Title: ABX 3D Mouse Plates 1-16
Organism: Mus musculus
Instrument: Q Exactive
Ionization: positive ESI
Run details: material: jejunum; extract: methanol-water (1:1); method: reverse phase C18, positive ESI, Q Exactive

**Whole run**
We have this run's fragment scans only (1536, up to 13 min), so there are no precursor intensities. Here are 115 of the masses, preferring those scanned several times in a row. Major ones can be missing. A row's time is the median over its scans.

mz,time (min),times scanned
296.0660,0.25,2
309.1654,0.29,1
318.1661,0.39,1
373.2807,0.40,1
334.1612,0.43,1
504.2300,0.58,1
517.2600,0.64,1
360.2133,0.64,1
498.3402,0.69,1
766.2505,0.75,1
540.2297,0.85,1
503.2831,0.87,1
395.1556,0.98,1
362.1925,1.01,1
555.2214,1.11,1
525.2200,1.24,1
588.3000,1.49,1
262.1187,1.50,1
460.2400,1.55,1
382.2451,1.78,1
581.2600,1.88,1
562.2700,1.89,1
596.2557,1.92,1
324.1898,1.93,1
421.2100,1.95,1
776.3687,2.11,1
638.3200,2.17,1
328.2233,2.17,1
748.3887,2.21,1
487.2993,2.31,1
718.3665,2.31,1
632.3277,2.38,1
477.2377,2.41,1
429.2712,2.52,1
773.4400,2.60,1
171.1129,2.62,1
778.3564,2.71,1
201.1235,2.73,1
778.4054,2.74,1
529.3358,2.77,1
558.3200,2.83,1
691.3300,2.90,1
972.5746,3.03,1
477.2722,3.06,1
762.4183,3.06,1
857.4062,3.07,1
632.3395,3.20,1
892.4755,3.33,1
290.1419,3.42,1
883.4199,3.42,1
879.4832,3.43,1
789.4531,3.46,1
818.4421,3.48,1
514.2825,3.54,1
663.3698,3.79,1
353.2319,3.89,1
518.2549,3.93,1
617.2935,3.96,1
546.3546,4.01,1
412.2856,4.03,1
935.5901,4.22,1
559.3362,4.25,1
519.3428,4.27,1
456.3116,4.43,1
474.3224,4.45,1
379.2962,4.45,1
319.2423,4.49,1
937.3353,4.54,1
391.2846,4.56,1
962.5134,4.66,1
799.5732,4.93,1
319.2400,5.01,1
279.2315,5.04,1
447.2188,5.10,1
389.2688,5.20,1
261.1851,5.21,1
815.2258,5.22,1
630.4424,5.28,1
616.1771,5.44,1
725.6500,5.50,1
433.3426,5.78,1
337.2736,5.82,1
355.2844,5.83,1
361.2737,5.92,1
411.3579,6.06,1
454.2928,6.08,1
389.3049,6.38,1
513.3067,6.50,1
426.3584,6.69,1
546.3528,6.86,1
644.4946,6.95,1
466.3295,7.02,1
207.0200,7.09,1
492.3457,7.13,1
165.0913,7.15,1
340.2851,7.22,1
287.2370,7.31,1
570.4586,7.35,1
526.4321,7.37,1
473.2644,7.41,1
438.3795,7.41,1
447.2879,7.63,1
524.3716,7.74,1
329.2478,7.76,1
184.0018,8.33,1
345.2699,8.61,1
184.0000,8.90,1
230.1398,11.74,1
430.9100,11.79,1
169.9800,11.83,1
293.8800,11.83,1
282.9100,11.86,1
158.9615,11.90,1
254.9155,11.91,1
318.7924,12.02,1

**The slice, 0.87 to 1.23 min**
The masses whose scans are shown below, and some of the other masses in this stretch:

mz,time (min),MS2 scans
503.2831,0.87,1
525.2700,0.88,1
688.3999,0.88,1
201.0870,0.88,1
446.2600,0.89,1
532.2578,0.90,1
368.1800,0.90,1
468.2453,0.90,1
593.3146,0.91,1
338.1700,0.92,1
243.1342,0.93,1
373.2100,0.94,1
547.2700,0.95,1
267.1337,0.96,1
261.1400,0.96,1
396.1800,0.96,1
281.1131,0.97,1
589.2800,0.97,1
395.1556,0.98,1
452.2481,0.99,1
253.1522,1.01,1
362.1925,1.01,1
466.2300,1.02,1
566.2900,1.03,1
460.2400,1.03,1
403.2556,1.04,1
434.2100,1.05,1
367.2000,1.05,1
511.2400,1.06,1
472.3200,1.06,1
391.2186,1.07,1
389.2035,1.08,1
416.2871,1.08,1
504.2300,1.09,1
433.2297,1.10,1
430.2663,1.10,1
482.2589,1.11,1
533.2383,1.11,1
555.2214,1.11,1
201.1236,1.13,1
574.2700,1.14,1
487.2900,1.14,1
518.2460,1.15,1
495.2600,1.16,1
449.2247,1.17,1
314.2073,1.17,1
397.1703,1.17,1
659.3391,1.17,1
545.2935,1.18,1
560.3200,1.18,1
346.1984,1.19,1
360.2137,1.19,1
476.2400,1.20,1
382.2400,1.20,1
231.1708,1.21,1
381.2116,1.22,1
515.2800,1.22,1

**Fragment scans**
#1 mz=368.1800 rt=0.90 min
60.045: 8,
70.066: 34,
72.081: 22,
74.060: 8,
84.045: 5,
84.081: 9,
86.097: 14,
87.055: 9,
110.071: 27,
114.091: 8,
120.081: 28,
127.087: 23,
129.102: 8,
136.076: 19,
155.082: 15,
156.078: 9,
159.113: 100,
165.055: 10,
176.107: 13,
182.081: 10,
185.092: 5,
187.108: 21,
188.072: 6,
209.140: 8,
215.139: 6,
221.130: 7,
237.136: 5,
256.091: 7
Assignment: Likely formula C15H27N3O6 ([M+Na]+, ion C15H27N3NaO6+). Another ion of the same compound would help confirm this. Confidence 0.81.
Peak assignments: m/z 60.045 C2H6NO+; m/z 70.066 C4H8N+; m/z 72.081 C4H10N+; m/z 74.060 C3H8NO+; m/z 84.045 C4H6NO+; m/z 84.081 C5H10N+; m/z 86.097 C5H12N+; m/z 87.055 C3H7N2O+; m/z 110.071 C5H8N3+; m/z 114.091 C6H12NO+; m/z 120.081 C8H10N+; m/z 127.087 C6H11N2O+; m/z 136.076 C8H10NO+; m/z 155.082 C7H11N2O2+; m/z 156.078 C6H10N3O2+; m/z 159.113 C7H15N2O2+; m/z 165.055 C9H9O3+; m/z 176.107 C11H14NO+; m/z 182.081 C9H12NO3+ (loss of C6H15N2NaO3); m/z 185.092 C8H13N2O3+ (loss of C7H14NNaO3); m/z 187.108 C8H15N2O3+ (loss of C7H12NNaO3); m/z 188.072 C11H10NO2+; m/z 215.139 C10H19N2O3+ (loss of C5H8NNaO3); m/z 221.130 C12H17N2O2+; m/z 256.091 C8H15N3NaO5+ (loss of C7H12O)

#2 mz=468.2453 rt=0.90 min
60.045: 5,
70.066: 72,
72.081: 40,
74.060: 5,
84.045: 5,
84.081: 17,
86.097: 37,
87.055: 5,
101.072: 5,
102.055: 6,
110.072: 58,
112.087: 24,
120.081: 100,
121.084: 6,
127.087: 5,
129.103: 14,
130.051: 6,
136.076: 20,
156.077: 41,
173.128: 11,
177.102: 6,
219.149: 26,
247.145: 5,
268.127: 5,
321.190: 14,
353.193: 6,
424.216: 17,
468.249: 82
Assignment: Tentative composition C21H34N5O7+. Another ion of the same compound would help confirm this. Confidence 0.86.
Peak assignments: m/z 60.045 C2H6NO+; m/z 70.066 C4H8N+; m/z 72.081 C4H10N+; m/z 74.060 C3H8NO+; m/z 84.045 C4H6NO+; m/z 84.081 C5H10N+; m/z 86.097 C5H12N+; m/z 87.055 C3H7N2O+; m/z 101.072 C4H9N2O+; m/z 102.055 C4H8NO2+; m/z 110.072 C5H8N3+; m/z 112.087 C5H10N3+; m/z 120.081 C8H10N+; m/z 127.087 C6H11N2O+; m/z 130.051 C5H8NO3+; m/z 136.076 C8H10NO+; m/z 156.077 C6H10N3O2+; m/z 173.128 C8H17N2O2+; m/z 177.102 C10H13N2O+; m/z 219.149 C13H19N2O+; m/z 247.145 C14H19N2O2+; m/z 468.249 C21H34N5O7+ precursor

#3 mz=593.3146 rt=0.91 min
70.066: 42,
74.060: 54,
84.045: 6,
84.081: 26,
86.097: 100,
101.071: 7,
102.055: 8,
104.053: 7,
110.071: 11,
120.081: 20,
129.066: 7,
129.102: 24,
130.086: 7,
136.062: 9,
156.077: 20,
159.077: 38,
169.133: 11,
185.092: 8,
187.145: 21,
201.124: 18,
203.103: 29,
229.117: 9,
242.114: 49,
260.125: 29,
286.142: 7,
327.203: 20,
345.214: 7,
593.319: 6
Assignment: Tentative composition C24H45N6O11+. Another ion of the same compound would help confirm this. Confidence 0.52.
Peak assignments: m/z 70.066 C4H8N+; m/z 74.060 C3H8NO+; m/z 84.045 C4H6NO+; m/z 84.081 C5H10N+; m/z 86.097 C5H12N+; m/z 101.071 C4H9N2O+; m/z 102.055 C4H8NO2+; m/z 110.071 C5H8N3+; m/z 120.081 C8H10N+; m/z 129.066 C5H9N2O2+; m/z 130.086 C6H12NO2+; m/z 136.062 C5H6N5+; m/z 156.077 C6H10N3O2+; m/z 159.077 C6H11N2O3+; m/z 169.133 C9H17N2O+; m/z 185.092 C8H13N2O3+; m/z 187.145 C9H19N2O2+; m/z 201.124 C9H17N2O3+; m/z 203.103 C8H15N2O4+; m/z 242.114 C10H16N3O4+; m/z 260.125 C10H18N3O5+; m/z 345.214 C15H29N4O5+; m/z 593.319 C24H45N6O11+ precursor

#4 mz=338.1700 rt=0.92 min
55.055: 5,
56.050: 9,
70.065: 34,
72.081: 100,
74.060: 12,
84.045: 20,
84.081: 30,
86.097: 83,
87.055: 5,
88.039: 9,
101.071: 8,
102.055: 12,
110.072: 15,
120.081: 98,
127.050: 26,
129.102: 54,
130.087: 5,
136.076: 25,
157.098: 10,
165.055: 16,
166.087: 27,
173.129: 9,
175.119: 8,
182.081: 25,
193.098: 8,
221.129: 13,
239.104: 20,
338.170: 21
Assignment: [M+H]+ of C16H23N3O5; a weak lead is Val-Gly-Tyr, CC(C)C(N)C(=O)NCC(=O)NC(Cc1ccc(O)cc1)C(=O)O or something close to it. Confidence 0.52.
Structure candidates for C16H23N3O5 [M+H]+, most likely first: 34% Val-Gly-Tyr, CC(C)C(N)C(=O)NCC(=O)NC(Cc1ccc(O)cc1)C(=O)O; 8% Gly-Val-Tyr, CC(C)C(NC(=O)CN)C(=O)NC(Cc1ccc(O)cc1)C(=O)O; 58% not listed
Peak assignments: m/z 55.055 C4H7+; m/z 56.050 C3H6N+; m/z 70.065 C4H8N+; m/z 72.081 C4H10N+; m/z 74.060 C3H8NO+; m/z 84.045 C4H6NO+; m/z 84.081 C5H10N+; m/z 86.097 C5H12N+; m/z 87.055 C3H7N2O+; m/z 88.039 C3H6NO2+; m/z 101.071 C4H9N2O+; m/z 102.055 C4H8NO2+; m/z 110.072 C5H8N3+; m/z 120.081 C8H10N+; m/z 127.050 C5H7N2O2+; m/z 130.087 C6H12NO2+; m/z 136.076 C8H10NO+; m/z 157.098 C7H13N2O2+ (loss of C9H11NO3); m/z 165.055 C9H9O3+ (loss of C7H15N3O2); m/z 166.087 C9H12NO2+ (loss of C7H12N2O3); m/z 173.129 C8H17N2O2+ (loss of C8H7NO3); m/z 182.081 C9H12NO3+ (loss of C7H12N2O2); m/z 193.098 C10H13N2O2+ (loss of C6H11NO3); m/z 221.129 C12H17N2O2+ (loss of C4H7NO3); m/z 338.170 C16H24N3O5+ precursor

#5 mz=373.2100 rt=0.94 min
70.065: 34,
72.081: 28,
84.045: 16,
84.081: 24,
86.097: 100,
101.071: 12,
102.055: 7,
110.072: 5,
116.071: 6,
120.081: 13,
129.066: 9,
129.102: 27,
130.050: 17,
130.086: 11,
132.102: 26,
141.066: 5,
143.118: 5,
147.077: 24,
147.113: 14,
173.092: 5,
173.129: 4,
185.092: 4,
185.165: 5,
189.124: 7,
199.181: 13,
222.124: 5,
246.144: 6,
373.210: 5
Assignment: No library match. No confident formula. By mass alone: 173.092 C7H13N2O3+, 147.113 C6H15N2O2+, 147.077 C5H11N2O3+, 143.118 C7H15N2O+, 132.102 C6H14NO2+, 130.086 C6H12NO2+, 130.050 C5H8NO3+, 129.066 C5H9N2O2+, 120.081 C8H10N+, 116.071 C5H10NO2+, 110.072 C5H8N3+, 102.055 C4H8NO2+, 101.071 C4H9N2O+, 86.097 C5H12N+, 84.081 C5H10N+, 84.045 C4H6NO+, 72.081 C4H10N+, 70.065 C4H8N+.

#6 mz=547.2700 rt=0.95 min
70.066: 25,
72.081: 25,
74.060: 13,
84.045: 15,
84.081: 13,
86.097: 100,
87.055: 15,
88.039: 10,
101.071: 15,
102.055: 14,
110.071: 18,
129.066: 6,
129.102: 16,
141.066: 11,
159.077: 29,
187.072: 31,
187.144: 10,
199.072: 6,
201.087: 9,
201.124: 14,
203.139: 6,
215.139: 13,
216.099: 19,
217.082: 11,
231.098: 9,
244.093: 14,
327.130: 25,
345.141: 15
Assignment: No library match. No confident formula. By mass alone: 141.066 C6H9N2O2+, 129.066 C5H9N2O2+, 110.071 C5H8N3+, 102.055 C4H8NO2+, 101.071 C4H9N2O+, 88.039 C3H6NO2+, 87.055 C3H7N2O+, 86.097 C5H12N+, 84.081 C5H10N+, 84.045 C4H6NO+, 74.060 C3H8NO+, 72.081 C4H10N+, 70.066 C4H8N+.

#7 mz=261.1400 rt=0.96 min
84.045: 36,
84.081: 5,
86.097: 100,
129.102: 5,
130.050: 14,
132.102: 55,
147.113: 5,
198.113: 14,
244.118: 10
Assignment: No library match. No confident formula. By mass alone: 147.113 C6H15N2O2+, 132.102 C6H14NO2+, 86.097 C5H12N+, 84.045 C4H6NO+.

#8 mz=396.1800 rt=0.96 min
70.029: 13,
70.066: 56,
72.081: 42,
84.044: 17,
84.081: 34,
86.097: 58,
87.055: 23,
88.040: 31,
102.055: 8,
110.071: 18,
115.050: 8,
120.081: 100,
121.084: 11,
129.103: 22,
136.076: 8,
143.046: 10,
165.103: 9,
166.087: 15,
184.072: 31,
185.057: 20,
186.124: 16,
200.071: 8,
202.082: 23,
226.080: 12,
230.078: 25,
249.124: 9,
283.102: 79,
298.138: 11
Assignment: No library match. Tentative formulas, best first: C15H30N3O7S+ 0.41. By mass alone: 165.103 C9H13N2O+, 143.046 C5H7N2O3+, 136.076 C8H10NO+, 120.081 C8H10N+, 115.050 C4H7N2O2+, 110.071 C5H8N3+, 102.055 C4H8NO2+, 88.040 C3H6NO2+, 87.055 C3H7N2O+, 86.097 C5H12N+, 84.081 C5H10N+, 84.044 C4H6NO+, 72.081 C4H10N+, 70.066 C4H8N+, 70.029 C3H4NO+.

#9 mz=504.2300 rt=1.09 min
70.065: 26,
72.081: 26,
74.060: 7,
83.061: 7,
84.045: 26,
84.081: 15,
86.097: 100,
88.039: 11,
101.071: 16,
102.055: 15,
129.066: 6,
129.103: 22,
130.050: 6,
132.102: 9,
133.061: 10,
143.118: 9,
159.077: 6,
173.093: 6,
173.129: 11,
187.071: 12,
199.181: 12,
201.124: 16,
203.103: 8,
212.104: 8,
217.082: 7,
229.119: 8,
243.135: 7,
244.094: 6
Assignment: Tentative composition C20H34N5O10+. A better scan would help confirm this. Confidence 0.73.
Peak assignments: m/z 70.065 C4H8N+; m/z 72.081 C4H10N+; m/z 74.060 C3H8NO+; m/z 83.061 C4H7N2+; m/z 84.045 C4H6NO+; m/z 84.081 C5H10N+; m/z 86.097 C5H12N+; m/z 88.039 C3H6NO2+; m/z 101.071 C4H9N2O+; m/z 102.055 C4H8NO2+; m/z 129.066 C5H9N2O2+; m/z 130.050 C5H8NO3+; m/z 132.102 C6H14NO2+; m/z 133.061 C4H9N2O3+; m/z 143.118 C7H15N2O+; m/z 159.077 C6H11N2O3+; m/z 173.093 C7H13N2O3+; m/z 173.129 C8H17N2O2+; m/z 187.071 C7H11N2O4+; m/z 199.181 C11H23N2O+; m/z 201.124 C9H17N2O3+; m/z 203.103 C8H15N2O4+; m/z 212.104 C9H14N3O3+; m/z 217.082 C8H13N2O5+; m/z 229.119 C10H17N2O4+; m/z 243.135 C11H19N2O4+; m/z 244.094 C9H14N3O5+

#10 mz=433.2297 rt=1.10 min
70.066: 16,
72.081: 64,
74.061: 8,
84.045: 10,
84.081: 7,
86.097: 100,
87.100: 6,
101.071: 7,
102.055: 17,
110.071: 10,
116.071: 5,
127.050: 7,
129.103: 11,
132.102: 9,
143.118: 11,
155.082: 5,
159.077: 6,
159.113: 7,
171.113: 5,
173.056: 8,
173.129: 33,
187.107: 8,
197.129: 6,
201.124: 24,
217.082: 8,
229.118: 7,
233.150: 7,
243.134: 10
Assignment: Likely formula C18H32N4O8 ([M+H]+, ion C18H33N4O8+). Confidence 0.87.
Peak assignments: m/z 70.066 C4H8N+; m/z 72.081 C4H10N+; m/z 74.061 C3H8NO+; m/z 84.045 C4H6NO+; m/z 84.081 C5H10N+; m/z 86.097 C5H12N+; m/z 101.071 C4H9N2O+; m/z 102.055 C4H8NO2+; m/z 110.071 C5H8N3+; m/z 116.071 C5H10NO2+; m/z 127.050 C5H7N2O2+; m/z 132.102 C6H14NO2+; m/z 143.118 C7H15N2O+; m/z 155.082 C7H11N2O2+; m/z 159.077 C6H11N2O3+; m/z 159.113 C7H15N2O2+; m/z 171.113 C8H15N2O2+; m/z 173.056 C6H9N2O4+; m/z 173.129 C8H17N2O2+; m/z 187.107 C8H15N2O3+; m/z 197.129 C10H17N2O2+; m/z 201.124 C9H17N2O3+; m/z 217.082 C8H13N2O5+; m/z 229.118 C10H17N2O4+; m/z 233.150 C10H21N2O4+; m/z 243.134 C11H19N2O4+ (loss of C7H14N2O4)

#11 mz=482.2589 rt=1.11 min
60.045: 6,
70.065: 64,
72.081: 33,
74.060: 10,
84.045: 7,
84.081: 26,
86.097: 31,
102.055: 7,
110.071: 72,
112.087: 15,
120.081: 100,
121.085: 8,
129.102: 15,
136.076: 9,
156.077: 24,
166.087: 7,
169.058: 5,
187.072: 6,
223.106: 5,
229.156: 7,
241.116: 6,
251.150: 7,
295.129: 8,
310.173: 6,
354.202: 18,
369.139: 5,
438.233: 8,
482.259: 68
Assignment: Tentative composition C20H37N5NaO7+. Confidence 0.75.
Peak assignments: m/z 60.045 C2H6NO+; m/z 70.065 C4H8N+; m/z 72.081 C4H10N+; m/z 74.060 C3H8NO+; m/z 84.045 C4H6NO+; m/z 84.081 C5H10N+; m/z 86.097 C5H12N+; m/z 102.055 C4H8NO2+; m/z 110.071 C5H8N3+; m/z 112.087 C5H10N3+; m/z 120.081 C8H10N+; m/z 136.076 C8H10NO+; m/z 156.077 C6H10N3O2+; m/z 166.087 C9H12NO2+; m/z 169.058 C5H10N2NaO3+; m/z 187.072 C7H11N2O4+; m/z 223.106 C9H16N2NaO3+; m/z 241.116 C9H18N2NaO4+; m/z 295.129 C14H19N2O5+; m/z 310.173 C10H24N5O6+ (loss of C10H13NaO); m/z 354.202 C17H28N3O5+ (loss of C3H9N2NaO2); m/z 369.139 C13H22N4NaO7+ (loss of C7H15N); m/z 482.259 C20H37N5NaO7+ precursor

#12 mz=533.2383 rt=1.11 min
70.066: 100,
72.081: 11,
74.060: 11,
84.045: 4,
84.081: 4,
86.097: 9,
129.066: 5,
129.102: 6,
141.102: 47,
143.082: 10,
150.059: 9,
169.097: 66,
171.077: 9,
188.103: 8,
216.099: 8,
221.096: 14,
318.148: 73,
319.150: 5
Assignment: Likely formula C21H36N6O8S ([M+H]+, ion C21H37N6O8S+). Confidence 0.76.
Structure candidates for C21H36N6O8S [M+H]+, most likely first: 11% CSCCC(NC(=O)C(C)NC(=O)C1CCCN1C(=O)C(NC(=O)C(N)CC(N)=O)C(C)O)C(=O)O (in silico); 89% not listed
Peak assignments: m/z 70.066 C4H8N+; m/z 72.081 C4H10N+; m/z 74.060 C3H8NO+; m/z 84.045 C4H6NO+; m/z 84.081 C5H10N+; m/z 86.097 C5H12N+; m/z 129.066 C5H9N2O2+; m/z 141.102 C7H13N2O+; m/z 143.082 C6H11N2O2+; m/z 150.059 C5H12NO2S+; m/z 169.097 C8H13N2O2+; m/z 171.077 C7H11N2O3+; m/z 188.103 C7H14N3O3+; m/z 216.099 C8H14N3O4+; m/z 318.148 C13H24N3O4S+

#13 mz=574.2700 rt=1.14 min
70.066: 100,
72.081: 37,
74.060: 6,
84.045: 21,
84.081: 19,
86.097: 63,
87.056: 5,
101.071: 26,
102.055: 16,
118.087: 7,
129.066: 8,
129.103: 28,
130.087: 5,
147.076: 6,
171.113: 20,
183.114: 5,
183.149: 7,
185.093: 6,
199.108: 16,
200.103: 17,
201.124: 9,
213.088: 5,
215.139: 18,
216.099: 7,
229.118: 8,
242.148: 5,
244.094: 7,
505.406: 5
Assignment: Likely formula C24H39N5O11 ([M+H]+, ion C24H40N5O11+). Confidence 0.86.
Peak assignments: m/z 70.066 C4H8N+; m/z 72.081 C4H10N+; m/z 74.060 C3H8NO+; m/z 84.045 C4H6NO+; m/z 84.081 C5H10N+; m/z 86.097 C5H12N+; m/z 87.056 C3H7N2O+; m/z 101.071 C4H9N2O+; m/z 102.055 C4H8NO2+; m/z 118.087 C5H12NO2+; m/z 129.066 C5H9N2O2+; m/z 130.087 C6H12NO2+; m/z 147.076 C5H11N2O3+; m/z 171.113 C8H15N2O2+; m/z 183.114 C9H15N2O2+; m/z 183.149 C10H19N2O+; m/z 185.093 C8H13N2O3+; m/z 199.108 C9H15N2O3+; m/z 200.103 C8H14N3O3+; m/z 201.124 C9H17N2O3+; m/z 215.139 C10H19N2O3+; m/z 216.099 C8H14N3O4+; m/z 229.118 C10H17N2O4+; m/z 244.094 C9H14N3O5+

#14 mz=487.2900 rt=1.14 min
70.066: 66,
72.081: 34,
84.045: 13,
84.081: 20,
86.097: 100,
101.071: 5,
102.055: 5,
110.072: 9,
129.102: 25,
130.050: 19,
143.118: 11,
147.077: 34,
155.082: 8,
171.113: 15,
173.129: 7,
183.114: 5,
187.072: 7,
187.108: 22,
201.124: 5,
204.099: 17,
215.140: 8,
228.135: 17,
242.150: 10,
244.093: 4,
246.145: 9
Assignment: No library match. No confident formula. By mass alone: 171.113 C8H15N2O2+, 147.077 C5H11N2O3+, 143.118 C7H15N2O+, 130.050 C5H8NO3+, 110.072 C5H8N3+, 86.097 C5H12N+, 84.081 C5H10N+, 84.045 C4H6NO+, 72.081 C4H10N+, 70.066 C4H8N+.

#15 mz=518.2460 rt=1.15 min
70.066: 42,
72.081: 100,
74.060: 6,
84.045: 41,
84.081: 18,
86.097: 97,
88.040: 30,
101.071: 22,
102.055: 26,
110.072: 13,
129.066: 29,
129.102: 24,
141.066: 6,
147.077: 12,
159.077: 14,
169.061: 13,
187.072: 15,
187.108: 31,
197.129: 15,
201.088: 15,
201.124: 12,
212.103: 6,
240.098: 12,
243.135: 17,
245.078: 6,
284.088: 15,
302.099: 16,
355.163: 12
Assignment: Likely formula C21H35N5O10 ([M+H]+, ion C21H36N5O10+). Confidence 0.74.
Peak assignments: m/z 70.066 C4H8N+; m/z 72.081 C4H10N+; m/z 74.060 C3H8NO+; m/z 84.045 C4H6NO+; m/z 84.081 C5H10N+; m/z 86.097 C5H12N+; m/z 88.040 C3H6NO2+; m/z 101.071 C4H9N2O+; m/z 102.055 C4H8NO2+; m/z 110.072 C5H8N3+; m/z 129.066 C5H9N2O2+; m/z 141.066 C6H9N2O2+; m/z 147.077 C5H11N2O3+; m/z 159.077 C6H11N2O3+; m/z 169.061 C7H9N2O3+; m/z 187.072 C7H11N2O4+; m/z 187.108 C8H15N2O3+; m/z 197.129 C10H17N2O2+; m/z 201.088 C8H13N2O4+; m/z 201.124 C9H17N2O3+; m/z 212.103 C9H14N3O3+; m/z 240.098 C10H14N3O4+; m/z 243.135 C11H19N2O4+; m/z 245.078 C9H13N2O6+; m/z 284.088 C11H14N3O6+; m/z 302.099 C11H16N3O7+; m/z 355.163 C15H23N4O6+ (loss of C6H13NO4)

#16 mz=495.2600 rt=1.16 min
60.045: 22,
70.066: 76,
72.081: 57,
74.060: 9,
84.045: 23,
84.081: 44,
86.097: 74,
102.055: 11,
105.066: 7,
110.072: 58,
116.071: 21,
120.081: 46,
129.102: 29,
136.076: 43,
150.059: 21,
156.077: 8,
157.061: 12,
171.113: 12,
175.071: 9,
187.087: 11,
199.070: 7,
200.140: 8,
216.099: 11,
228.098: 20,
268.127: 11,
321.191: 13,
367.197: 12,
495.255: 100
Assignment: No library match. No confident formula. By mass alone: 171.113 C8H15N2O2+, 156.077 C6H10N3O2+, 136.076 C8H10NO+, 120.081 C8H10N+, 116.071 C5H10NO2+, 110.072 C5H8N3+, 105.066 C3H9N2O2+, 102.055 C4H8NO2+, 86.097 C5H12N+, 84.081 C5H10N+, 84.045 C4H6NO+, 74.060 C3H8NO+, 72.081 C4H10N+, 70.066 C4H8N+, 60.045 C2H6NO+.

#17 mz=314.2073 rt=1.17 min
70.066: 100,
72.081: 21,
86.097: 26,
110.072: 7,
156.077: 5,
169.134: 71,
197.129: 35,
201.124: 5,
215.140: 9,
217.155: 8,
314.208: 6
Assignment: [M+H]+ of C15H27N3O4; a weak lead is Pro-Val-Val, CC(C)C(NC(=O)C(NC(=O)C1CCCN1)C(C)C)C(=O)O or something close to it. Confidence 0.62.
Peak assignments: m/z 70.066 C4H8N+; m/z 72.081 C4H10N+; m/z 86.097 C5H12N+; m/z 110.072 C5H8N3+; m/z 156.077 C6H10N3O2+ (loss of C9H18O2); m/z 169.134 C9H17N2O+ (loss of C6H11NO3); m/z 197.129 C10H17N2O2+ (loss of C5H11NO2); m/z 201.124 C9H17N2O3+ (loss of C6H11NO); m/z 215.140 C10H19N2O3+ (loss of C5H9NO); m/z 217.155 C10H21N2O3+ (loss of C5H7NO); m/z 314.208 C15H28N3O4+ precursor

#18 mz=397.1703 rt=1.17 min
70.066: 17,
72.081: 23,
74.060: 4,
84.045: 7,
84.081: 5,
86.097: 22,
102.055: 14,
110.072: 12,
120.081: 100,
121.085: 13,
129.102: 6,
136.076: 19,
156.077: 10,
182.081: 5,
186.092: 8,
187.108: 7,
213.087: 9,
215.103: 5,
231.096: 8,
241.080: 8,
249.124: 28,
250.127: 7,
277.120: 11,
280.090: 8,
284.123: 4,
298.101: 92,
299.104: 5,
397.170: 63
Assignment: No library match. No confident formula. By mass alone: 156.077 C6H10N3O2+, 136.076 C8H10NO+, 120.081 C8H10N+, 110.072 C5H8N3+, 102.055 C4H8NO2+, 86.097 C5H12N+, 84.045 C4H6NO+, 72.081 C4H10N+, 70.066 C4H8N+.

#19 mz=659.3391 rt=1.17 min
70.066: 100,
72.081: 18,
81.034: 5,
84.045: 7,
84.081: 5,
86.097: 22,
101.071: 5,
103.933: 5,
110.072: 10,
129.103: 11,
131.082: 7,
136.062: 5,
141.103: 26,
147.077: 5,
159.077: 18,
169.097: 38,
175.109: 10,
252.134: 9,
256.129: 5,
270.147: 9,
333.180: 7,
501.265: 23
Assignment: Likely formula C27H46N8O11 ([M+H]+, ion C27H47N8O11+). Confidence 0.82. Likely class: Polypeptides.
Peak assignments: m/z 70.066 C4H8N+; m/z 72.081 C4H10N+; m/z 81.034 C5H5O+; m/z 84.045 C4H6NO+; m/z 84.081 C5H10N+; m/z 86.097 C5H12N+; m/z 101.071 C4H9N2O+; m/z 110.072 C5H8N3+; m/z 131.082 C5H11N2O2+; m/z 136.062 C5H6N5+; m/z 141.103 C7H13N2O+; m/z 147.077 C5H11N2O3+; m/z 159.077 C6H11N2O3+; m/z 169.097 C8H13N2O2+; m/z 175.109 C7H15N2O3+; m/z 252.134 C12H18N3O3+; m/z 256.129 C11H18N3O4+; m/z 270.147 C13H16N7+

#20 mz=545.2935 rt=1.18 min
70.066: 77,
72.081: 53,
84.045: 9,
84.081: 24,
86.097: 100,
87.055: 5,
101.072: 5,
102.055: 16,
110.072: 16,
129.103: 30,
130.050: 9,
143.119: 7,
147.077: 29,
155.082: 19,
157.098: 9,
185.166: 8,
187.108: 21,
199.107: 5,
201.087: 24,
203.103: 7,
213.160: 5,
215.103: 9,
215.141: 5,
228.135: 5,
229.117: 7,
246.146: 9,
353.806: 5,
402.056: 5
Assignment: Likely formula C23H40N6O9 ([M+H]+, ion C23H41N6O9+). Confidence 0.84. Likely class: Polypeptides. A better scan would help confirm this.
Peak assignments: m/z 70.066 C4H8N+; m/z 72.081 C4H10N+; m/z 84.045 C4H6NO+; m/z 84.081 C5H10N+; m/z 86.097 C5H12N+; m/z 87.055 C3H7N2O+; m/z 101.072 C4H9N2O+; m/z 102.055 C4H8NO2+; m/z 110.072 C5H8N3+; m/z 130.050 C5H8NO3+; m/z 143.119 C7H15N2O+; m/z 147.077 C5H11N2O3+; m/z 155.082 C7H11N2O2+; m/z 157.098 C7H13N2O2+; m/z 185.166 C10H21N2O+; m/z 187.108 C8H15N2O3+; m/z 201.087 C8H13N2O4+; m/z 203.103 C8H15N2O4+; m/z 213.160 C11H21N2O2+; m/z 215.103 C9H15N2O4+; m/z 228.135 C10H18N3O3+; m/z 246.146 C10H20N3O4+

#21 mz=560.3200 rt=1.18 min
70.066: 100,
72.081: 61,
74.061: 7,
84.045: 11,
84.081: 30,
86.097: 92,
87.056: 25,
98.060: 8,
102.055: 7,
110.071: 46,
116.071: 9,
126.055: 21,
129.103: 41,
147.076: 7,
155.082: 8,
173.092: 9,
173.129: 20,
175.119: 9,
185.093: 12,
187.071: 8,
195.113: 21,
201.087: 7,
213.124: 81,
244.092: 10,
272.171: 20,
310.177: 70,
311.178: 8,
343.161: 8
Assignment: Likely formula C27H41N7O6 ([M+H]+, ion C27H42N7O6+). Confidence 0.78.
Peak assignments: m/z 70.066 C4H8N+; m/z 72.081 C4H10N+; m/z 74.061 C3H8NO+; m/z 84.045 C4H6NO+; m/z 84.081 C5H10N+; m/z 86.097 C5H12N+; m/z 87.056 C3H7N2O+; m/z 98.060 C5H8NO+; m/z 102.055 C4H8NO2+; m/z 110.071 C5H8N3+; m/z 116.071 C5H10NO2+; m/z 126.055 C6H8NO2+; m/z 147.076 C5H11N2O3+; m/z 155.082 C7H11N2O2+; m/z 173.092 C7H13N2O3+; m/z 173.129 C8H17N2O2+; m/z 175.119 C6H15N4O2+; m/z 185.093 C8H13N2O3+; m/z 187.071 C7H11N2O4+; m/z 195.113 C10H15N2O2+; m/z 201.087 C8H13N2O4+; m/z 213.124 C10H17N2O3+; m/z 244.092 C9H14N3O5+; m/z 272.171 C11H22N5O3+

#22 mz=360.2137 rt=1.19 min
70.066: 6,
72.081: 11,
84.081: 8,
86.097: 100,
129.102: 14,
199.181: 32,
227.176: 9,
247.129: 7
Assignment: Likely formula C16H29N3O6 ([M+H]+, ion C16H30N3O6+). Confidence 0.99.
Structure candidates for C16H29N3O6 [M+H]+, most likely first: 11% Ile-Ile-Asp, CCC(C)C(N)C(=O)NC(C(=O)NC(CC(=O)O)C(=O)O)C(C)CC; 9% Ile-Leu-Asp, CCC(C)C(N)C(=O)NC(CC(C)C)C(=O)NC(CC(=O)O)C(=O)O; 8% Leu-Ile-Asp, CCC(C)C(NC(=O)C(N)CC(C)C)C(=O)NC(CC(=O)O)C(=O)O; 6% Leu-Leu-Asp, CC(C)CC(N)C(=O)NC(CC(C)C)C(=O)NC(CC(=O)O)C(=O)O; 66% not listed
Peak assignments: m/z 70.066 C4H8N+; m/z 72.081 C4H10N+; m/z 84.081 C5H10N+; m/z 86.097 C5H12N+; m/z 199.181 C11H23N2O+ (loss of C5H7NO5); m/z 227.176 C12H23N2O2+ (loss of C4H7NO4); m/z 247.129 C10H19N2O5+ (loss of C6H11NO)

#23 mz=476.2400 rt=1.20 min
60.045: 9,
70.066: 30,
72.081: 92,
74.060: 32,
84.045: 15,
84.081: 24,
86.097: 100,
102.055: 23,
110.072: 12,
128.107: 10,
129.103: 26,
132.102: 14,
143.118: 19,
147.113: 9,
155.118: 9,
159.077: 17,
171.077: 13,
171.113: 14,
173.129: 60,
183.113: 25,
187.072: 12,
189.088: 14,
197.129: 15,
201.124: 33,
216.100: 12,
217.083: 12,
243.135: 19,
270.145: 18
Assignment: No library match. Tentative formulas, best first: C24H34N3O7+ 0.17. By mass alone: 173.129 C8H17N2O2+, 171.113 C8H15N2O2+, 171.077 C7H11N2O3+, 159.077 C6H11N2O3+, 147.113 C6H15N2O2+, 143.118 C7H15N2O+, 132.102 C6H14NO2+, 128.107 C7H14NO+, 110.072 C5H8N3+, 102.055 C4H8NO2+, 86.097 C5H12N+, 84.081 C5H10N+, 84.045 C4H6NO+, 74.060 C3H8NO+, 72.081 C4H10N+, 70.066 C4H8N+, 60.045 C2H6NO+.

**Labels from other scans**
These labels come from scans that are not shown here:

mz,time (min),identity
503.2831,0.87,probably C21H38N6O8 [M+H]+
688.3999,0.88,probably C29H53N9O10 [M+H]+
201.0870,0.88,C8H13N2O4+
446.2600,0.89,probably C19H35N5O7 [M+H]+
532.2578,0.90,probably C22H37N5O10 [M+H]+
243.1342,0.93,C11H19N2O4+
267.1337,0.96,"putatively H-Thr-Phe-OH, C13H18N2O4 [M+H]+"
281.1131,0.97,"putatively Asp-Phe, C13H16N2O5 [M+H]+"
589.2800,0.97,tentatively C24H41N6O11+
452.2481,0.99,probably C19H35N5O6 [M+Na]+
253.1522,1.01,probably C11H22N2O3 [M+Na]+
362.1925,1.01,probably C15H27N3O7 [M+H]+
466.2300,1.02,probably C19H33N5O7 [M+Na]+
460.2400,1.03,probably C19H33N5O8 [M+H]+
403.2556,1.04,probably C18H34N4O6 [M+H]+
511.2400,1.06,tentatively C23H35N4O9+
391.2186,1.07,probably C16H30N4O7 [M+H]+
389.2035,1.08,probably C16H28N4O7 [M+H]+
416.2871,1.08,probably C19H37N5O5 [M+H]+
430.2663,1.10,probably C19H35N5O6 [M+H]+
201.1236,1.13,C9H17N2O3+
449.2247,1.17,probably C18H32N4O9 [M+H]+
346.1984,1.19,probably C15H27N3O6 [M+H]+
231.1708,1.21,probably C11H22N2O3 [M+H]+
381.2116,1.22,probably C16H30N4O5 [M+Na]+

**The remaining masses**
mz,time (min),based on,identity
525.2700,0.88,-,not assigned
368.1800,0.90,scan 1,probably C15H27N3O6 [M+Na]+
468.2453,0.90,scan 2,tentatively C21H34N5O7+
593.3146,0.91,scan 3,tentatively C24H45N6O11+
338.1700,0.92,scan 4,"tentatively Val-Gly-Tyr or an isomer, C16H23N3O5 [M+H]+"
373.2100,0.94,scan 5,not assigned
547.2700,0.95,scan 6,not assigned
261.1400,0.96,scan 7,not assigned
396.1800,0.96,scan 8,not assigned
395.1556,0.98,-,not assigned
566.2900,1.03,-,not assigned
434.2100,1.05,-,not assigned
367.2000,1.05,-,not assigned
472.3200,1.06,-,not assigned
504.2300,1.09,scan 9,tentatively C20H34N5O10+
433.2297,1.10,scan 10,probably C18H32N4O8 [M+H]+
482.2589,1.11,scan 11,tentatively C20H37N5NaO7+
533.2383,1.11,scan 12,probably C21H36N6O8S [M+H]+
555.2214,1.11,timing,probably [M+Na]+ of the molecule that gives 533.2383 (C21H36N6O8S)
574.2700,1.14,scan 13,probably C24H39N5O11 [M+H]+
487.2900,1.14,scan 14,not assigned
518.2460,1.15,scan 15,probably C21H35N5O10 [M+H]+
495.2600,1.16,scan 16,not assigned
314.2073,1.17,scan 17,"tentatively Pro-Val-Val or an isomer, C15H27N3O4 [M+H]+"
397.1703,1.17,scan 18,not assigned
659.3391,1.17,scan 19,probably C27H46N8O11 [M+H]+
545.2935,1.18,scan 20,probably C23H40N6O9 [M+H]+
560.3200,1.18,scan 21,probably C27H41N7O6 [M+H]+
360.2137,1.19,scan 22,probably C16H29N3O6 [M+H]+
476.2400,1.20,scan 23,not assigned
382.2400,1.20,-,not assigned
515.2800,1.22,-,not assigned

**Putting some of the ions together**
- At 1.11 min, 2 masses probably come from one molecule, C21H36N6O8S: 533.2383 [M+H]+ and 555.2214 [M+Na]+.